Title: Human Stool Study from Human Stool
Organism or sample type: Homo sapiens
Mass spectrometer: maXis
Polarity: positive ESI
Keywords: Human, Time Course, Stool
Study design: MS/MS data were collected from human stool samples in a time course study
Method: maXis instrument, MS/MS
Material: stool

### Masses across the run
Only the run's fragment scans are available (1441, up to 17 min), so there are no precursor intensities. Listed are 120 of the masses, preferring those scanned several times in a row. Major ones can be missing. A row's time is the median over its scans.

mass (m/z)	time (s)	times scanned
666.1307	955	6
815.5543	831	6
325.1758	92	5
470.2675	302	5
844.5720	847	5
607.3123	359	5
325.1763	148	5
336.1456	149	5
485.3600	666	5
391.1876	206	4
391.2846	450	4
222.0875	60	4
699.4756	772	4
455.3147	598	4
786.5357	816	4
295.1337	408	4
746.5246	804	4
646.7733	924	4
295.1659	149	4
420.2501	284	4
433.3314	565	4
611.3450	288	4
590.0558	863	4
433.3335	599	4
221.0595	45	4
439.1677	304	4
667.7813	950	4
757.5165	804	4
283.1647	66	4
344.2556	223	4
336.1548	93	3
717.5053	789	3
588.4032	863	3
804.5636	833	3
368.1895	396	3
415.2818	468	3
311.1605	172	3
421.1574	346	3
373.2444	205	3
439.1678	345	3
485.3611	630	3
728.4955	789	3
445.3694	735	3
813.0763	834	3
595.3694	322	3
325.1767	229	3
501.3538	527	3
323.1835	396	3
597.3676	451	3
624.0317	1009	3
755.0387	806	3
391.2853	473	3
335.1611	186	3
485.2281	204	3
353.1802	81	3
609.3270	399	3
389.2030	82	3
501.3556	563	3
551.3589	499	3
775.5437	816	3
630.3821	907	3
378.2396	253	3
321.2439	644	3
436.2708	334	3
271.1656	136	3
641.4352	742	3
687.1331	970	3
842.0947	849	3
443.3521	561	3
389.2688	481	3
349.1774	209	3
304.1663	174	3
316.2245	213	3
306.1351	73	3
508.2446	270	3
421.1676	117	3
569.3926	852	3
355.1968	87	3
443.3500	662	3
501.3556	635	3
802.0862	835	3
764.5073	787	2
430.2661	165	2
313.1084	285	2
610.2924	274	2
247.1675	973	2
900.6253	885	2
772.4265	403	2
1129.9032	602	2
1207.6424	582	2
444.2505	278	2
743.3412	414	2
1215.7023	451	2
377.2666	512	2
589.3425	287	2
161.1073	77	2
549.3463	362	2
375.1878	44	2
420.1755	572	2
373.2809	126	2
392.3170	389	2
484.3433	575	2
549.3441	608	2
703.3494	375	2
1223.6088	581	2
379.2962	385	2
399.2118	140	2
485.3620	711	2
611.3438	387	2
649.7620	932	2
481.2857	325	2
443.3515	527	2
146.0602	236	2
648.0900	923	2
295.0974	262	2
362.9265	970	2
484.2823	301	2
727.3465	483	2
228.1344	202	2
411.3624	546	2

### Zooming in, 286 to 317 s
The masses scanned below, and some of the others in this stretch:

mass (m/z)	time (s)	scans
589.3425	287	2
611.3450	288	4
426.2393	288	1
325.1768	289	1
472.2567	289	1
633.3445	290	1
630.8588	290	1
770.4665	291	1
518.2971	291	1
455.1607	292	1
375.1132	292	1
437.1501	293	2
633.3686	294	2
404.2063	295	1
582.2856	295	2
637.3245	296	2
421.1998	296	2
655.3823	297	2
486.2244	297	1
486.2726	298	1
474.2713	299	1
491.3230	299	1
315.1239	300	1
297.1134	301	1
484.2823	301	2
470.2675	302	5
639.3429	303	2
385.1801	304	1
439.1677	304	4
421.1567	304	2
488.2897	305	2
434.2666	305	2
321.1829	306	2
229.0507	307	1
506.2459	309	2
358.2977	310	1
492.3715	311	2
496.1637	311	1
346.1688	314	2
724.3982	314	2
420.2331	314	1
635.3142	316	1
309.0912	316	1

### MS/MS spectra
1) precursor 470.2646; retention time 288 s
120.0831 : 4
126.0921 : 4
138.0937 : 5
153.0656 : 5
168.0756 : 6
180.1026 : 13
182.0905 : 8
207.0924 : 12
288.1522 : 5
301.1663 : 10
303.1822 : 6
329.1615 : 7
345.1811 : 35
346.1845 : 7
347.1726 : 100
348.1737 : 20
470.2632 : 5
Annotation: Formula candidates: C26H36N3O5+, score 0.13.

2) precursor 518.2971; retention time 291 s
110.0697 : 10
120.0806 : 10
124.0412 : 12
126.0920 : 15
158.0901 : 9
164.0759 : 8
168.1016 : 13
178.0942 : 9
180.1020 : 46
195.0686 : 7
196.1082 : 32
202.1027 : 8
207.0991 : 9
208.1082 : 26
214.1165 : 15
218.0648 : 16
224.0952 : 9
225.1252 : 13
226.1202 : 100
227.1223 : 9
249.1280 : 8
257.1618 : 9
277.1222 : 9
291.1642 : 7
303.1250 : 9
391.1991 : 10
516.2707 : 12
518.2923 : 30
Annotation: Fragments with one fitting formula: 126.0920 C7H12NO+, 120.0806 C8H10N+.

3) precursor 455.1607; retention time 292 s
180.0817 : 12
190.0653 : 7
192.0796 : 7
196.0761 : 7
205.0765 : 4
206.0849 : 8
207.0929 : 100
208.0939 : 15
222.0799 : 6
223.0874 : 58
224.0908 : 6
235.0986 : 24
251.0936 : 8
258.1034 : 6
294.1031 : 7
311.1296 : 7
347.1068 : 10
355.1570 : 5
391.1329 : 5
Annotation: Likely formula C22H23ClN6O3 ([M+H]+, ion C22H24ClN6O3+). Class: Azoles.

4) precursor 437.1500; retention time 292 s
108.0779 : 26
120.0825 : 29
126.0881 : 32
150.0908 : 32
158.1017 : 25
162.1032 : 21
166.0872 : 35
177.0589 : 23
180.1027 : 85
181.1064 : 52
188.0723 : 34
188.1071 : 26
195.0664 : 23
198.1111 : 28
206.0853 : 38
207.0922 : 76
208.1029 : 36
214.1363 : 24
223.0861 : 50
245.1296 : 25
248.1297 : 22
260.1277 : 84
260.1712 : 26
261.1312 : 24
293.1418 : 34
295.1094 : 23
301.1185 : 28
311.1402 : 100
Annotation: Composition C22H22ClN6O2+; not identified further. Another ion of the same compound would help confirm this.

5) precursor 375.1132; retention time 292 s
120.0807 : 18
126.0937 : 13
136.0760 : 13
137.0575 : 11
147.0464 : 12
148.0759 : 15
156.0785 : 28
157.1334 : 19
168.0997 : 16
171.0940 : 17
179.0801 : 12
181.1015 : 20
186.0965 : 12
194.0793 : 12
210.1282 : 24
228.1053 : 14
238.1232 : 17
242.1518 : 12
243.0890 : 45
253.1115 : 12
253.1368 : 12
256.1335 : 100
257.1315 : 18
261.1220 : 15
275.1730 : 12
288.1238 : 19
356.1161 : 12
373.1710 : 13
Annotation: Fragments with one fitting formula: 120.0807 C8H10N+. Formula candidates: C17H19N4O4S+, score 0.43.

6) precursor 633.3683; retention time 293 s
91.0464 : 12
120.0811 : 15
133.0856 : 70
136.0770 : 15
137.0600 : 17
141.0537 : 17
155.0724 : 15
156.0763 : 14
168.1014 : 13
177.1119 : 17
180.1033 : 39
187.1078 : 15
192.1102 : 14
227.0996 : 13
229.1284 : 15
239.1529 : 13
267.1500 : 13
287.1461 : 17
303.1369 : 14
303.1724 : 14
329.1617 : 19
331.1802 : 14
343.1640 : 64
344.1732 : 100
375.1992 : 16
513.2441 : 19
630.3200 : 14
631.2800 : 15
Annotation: Fragments with one fitting formula: 156.0763 C6H10N3O2+, 120.0811 C8H10N+.

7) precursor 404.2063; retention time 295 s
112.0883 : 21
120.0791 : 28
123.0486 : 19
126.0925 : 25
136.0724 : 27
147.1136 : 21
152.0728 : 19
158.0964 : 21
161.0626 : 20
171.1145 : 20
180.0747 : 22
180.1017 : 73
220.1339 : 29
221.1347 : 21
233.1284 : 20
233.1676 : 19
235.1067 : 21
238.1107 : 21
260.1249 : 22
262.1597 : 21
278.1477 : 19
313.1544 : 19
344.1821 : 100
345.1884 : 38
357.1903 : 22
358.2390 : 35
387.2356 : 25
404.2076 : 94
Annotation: Fragments with one fitting formula: 158.0964 C11H12N+, 126.0925 C7H12NO+.

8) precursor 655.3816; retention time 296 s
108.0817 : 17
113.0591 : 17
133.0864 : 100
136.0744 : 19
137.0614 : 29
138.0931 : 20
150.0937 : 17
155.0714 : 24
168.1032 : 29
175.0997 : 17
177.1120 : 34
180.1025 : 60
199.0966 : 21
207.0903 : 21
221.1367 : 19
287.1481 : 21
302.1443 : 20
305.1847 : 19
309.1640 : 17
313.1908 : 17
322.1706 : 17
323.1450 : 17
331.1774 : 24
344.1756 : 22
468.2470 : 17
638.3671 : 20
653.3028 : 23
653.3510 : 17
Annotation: Fragments with one fitting formula: 133.0864 C6H13O3+, 108.0817 C7H10N+.

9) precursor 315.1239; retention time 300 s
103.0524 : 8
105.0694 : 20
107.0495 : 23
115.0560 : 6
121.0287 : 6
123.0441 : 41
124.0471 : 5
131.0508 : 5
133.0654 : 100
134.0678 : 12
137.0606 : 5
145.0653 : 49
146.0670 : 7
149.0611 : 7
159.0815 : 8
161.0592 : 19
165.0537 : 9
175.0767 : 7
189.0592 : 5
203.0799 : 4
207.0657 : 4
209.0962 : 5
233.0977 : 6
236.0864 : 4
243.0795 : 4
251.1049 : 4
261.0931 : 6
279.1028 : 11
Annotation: Likely formula C18H18O5 ([M+H]+, ion C18H19O5+). Class: Furanoid lignans.
Ranked candidates for C18H18O5 [M+H]+:
  5-Hydroxyenterolactone, O=C1OCC(Cc2cccc(O)c2)C1Cc1cc(O)cc(O)c1: 0.21
  4'-Hydroxyenterolactone, O=C1OCC(Cc2ccc(O)c(O)c2)C1Cc1cccc(O)c1: 0.10
  4-Hydroxyenterolactone, O=C1OCC(Cc2cccc(O)c2)C1Cc1ccc(O)c(O)c1: 0.08
  2-Hydroxyenterolactone, O=C1OCC(Cc2cccc(O)c2)C1Cc1cccc(O)c1O: 0.04
  6-Hydroxyenterolactone, O=C1OCC(Cc2cccc(O)c2)C1Cc1cc(O)ccc1O: 0.04
  something else: 0.53

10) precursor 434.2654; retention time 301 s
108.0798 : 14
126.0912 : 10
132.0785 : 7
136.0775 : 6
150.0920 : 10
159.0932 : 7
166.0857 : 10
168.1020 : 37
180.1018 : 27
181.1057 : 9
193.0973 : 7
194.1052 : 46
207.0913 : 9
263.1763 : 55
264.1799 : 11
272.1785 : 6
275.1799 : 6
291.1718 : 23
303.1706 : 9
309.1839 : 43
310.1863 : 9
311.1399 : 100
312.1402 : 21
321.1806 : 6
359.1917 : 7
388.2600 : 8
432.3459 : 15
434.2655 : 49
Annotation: Composition C23H36N3O5+; not identified further.

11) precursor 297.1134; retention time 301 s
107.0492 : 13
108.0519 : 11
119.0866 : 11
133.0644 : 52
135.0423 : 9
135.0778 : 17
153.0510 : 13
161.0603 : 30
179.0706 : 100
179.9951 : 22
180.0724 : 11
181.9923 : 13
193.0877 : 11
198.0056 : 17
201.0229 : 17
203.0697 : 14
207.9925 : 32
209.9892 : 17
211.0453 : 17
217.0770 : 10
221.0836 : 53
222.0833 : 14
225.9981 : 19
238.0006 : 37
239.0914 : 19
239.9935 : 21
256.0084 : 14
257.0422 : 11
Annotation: Ion formula probably C18H17O4+. Much of the strong signal is not assigned to this ion.

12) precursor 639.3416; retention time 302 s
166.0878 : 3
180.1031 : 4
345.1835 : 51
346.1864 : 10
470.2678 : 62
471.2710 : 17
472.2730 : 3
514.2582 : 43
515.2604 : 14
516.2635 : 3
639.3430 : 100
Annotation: Ion formula probably C34H47N4O8+.

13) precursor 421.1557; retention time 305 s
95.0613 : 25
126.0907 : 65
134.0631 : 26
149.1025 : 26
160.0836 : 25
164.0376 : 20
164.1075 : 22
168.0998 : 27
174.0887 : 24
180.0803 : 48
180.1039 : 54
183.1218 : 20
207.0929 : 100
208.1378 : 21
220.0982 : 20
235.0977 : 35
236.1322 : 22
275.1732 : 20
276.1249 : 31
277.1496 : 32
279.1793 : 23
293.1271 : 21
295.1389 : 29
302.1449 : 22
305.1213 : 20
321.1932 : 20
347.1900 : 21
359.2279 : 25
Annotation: Tentatively Losartan Carboxaldehyde, CCCCc1nc(Cl)c(C=O)n1Cc1ccc(-c2ccccc2-c2nn[nH]n2)cc1 (C22H21ClN6O, [M+H]+).

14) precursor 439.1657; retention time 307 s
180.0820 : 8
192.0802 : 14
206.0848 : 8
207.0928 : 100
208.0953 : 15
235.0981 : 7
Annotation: [M+H]+ of C22H23ClN6O2; a weak lead is CC(O)CCc1nc(Cl)c(CO)n1Cc1ccc(-c2ccccc2-c2nn[nH]n2)cc1 or something close to it.
Ranked candidates for C22H23ClN6O2 [M+H]+:
  CC(O)CCc1nc(Cl)c(CO)n1Cc1ccc(-c2ccccc2-c2nn[nH]n2)cc1: 0.28
  CCCC(O)c1nc(Cl)c(CO)n1Cc1ccc(-c2ccccc2-c2nn[nH]n2)cc1: 0.06
  something else: 0.66

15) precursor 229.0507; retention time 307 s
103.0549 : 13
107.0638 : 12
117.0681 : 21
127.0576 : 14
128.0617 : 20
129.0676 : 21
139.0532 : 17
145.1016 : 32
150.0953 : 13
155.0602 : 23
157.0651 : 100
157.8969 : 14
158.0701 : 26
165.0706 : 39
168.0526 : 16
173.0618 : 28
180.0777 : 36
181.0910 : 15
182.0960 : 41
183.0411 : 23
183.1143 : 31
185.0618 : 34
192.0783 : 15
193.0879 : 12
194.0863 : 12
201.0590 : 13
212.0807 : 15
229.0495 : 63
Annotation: Tentatively Urolithin, O=c1oc2cc(O)ccc2c2ccc(O)cc12 (C13H8O4, [M+H]+). Much of the strong signal is not assigned to this ion.

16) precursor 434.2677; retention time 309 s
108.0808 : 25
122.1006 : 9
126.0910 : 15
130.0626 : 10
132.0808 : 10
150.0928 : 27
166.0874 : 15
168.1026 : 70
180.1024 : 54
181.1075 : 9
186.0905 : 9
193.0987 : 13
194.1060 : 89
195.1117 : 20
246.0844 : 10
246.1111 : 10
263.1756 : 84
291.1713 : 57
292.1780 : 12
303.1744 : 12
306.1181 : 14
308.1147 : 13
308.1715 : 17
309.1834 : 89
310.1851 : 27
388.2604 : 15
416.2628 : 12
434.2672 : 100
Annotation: Composition C23H36N3O5+; not identified further.

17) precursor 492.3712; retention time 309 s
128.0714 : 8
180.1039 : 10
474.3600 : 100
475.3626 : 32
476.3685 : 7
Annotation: Losses from the precursor: H2O to 474.3600. Likely formula C29H49NO5 ([M+H]+, ion C29H50NO5+). Class: Steroids and steroid derivatives.

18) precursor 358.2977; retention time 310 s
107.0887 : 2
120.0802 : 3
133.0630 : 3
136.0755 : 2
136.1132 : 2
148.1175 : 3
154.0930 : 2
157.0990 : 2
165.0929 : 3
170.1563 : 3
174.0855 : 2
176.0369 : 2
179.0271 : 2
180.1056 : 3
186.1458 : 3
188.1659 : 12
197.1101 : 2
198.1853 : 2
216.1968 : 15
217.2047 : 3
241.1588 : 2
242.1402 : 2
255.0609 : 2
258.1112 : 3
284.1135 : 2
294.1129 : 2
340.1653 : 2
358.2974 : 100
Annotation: Fragments with one fitting formula: 136.1132 C9H14N+, 120.0802 C8H10N+. Formula candidates: C20H40NO4+, score 0.29.

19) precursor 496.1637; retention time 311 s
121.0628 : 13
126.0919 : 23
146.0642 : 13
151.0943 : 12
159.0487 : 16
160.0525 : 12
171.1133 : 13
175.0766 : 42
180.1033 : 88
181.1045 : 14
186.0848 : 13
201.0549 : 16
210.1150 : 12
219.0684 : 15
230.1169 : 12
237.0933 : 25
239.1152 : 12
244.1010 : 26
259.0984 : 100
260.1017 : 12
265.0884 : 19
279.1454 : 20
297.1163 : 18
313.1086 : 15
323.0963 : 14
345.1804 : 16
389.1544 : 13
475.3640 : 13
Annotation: Fragments with one fitting formula: 126.0919 C7H12NO+.

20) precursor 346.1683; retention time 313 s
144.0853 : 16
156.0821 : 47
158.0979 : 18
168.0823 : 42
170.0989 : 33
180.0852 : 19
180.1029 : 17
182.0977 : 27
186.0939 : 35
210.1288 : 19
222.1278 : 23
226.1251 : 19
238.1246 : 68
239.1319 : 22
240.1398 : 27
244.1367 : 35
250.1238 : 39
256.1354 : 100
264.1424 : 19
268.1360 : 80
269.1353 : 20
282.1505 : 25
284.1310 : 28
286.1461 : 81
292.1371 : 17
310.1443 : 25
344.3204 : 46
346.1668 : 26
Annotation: Losses from the precursor: 3 H2O to 292.1371, C2H4O2 to 286.1461, CH2O2 + H2O to 282.1505.

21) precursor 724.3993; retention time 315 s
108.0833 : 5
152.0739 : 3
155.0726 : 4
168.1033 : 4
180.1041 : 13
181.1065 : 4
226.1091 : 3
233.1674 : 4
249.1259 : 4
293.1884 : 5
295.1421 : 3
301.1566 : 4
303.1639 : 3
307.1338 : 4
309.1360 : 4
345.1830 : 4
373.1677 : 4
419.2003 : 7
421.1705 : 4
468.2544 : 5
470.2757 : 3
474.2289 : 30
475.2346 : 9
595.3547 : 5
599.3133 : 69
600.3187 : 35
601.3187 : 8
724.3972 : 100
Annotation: Formula only (level 4): C41H50FN7O4, [M+H]+.

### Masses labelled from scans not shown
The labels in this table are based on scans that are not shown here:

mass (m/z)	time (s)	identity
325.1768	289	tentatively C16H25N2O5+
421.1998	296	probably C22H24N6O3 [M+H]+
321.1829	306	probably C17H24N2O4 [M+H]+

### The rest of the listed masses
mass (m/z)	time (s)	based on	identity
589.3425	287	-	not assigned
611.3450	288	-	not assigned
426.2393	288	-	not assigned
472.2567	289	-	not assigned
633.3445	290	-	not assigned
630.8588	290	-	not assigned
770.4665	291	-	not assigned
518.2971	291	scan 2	not assigned
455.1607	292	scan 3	probably C22H23ClN6O3 [M+H]+
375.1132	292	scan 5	not assigned
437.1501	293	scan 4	probably C22H22ClN6O2+
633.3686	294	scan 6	not assigned
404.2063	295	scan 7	not assigned
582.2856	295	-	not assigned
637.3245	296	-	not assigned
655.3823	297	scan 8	not assigned
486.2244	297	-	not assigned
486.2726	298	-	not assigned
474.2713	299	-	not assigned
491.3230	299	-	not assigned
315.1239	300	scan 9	probably C18H18O5 [M+H]+
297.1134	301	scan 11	tentatively C18H17O4+ (the spectrum may be mixed)
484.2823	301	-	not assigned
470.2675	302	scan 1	not assigned
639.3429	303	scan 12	tentatively C34H47N4O8+
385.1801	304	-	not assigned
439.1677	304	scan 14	tentatively CC(O)CCc1nc(Cl)c(CO)n1Cc1ccc(-c2ccccc2-c2nn[nH]n2)cc1 or an isomer, C22H23ClN6O2 [M+H]+
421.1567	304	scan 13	tentatively Losartan Carboxaldehyde, C22H21ClN6O [M+H]+
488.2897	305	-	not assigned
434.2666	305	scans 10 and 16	C23H36N3O5+
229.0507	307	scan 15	tentatively Urolithin, C13H8O4 [M+H]+ (the spectrum may be mixed)
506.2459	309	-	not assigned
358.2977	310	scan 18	not assigned
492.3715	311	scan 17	probably C29H49NO5 [M+H]+
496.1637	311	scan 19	not assigned
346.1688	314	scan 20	not assigned
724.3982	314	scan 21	probably C41H50FN7O4 [M+H]+
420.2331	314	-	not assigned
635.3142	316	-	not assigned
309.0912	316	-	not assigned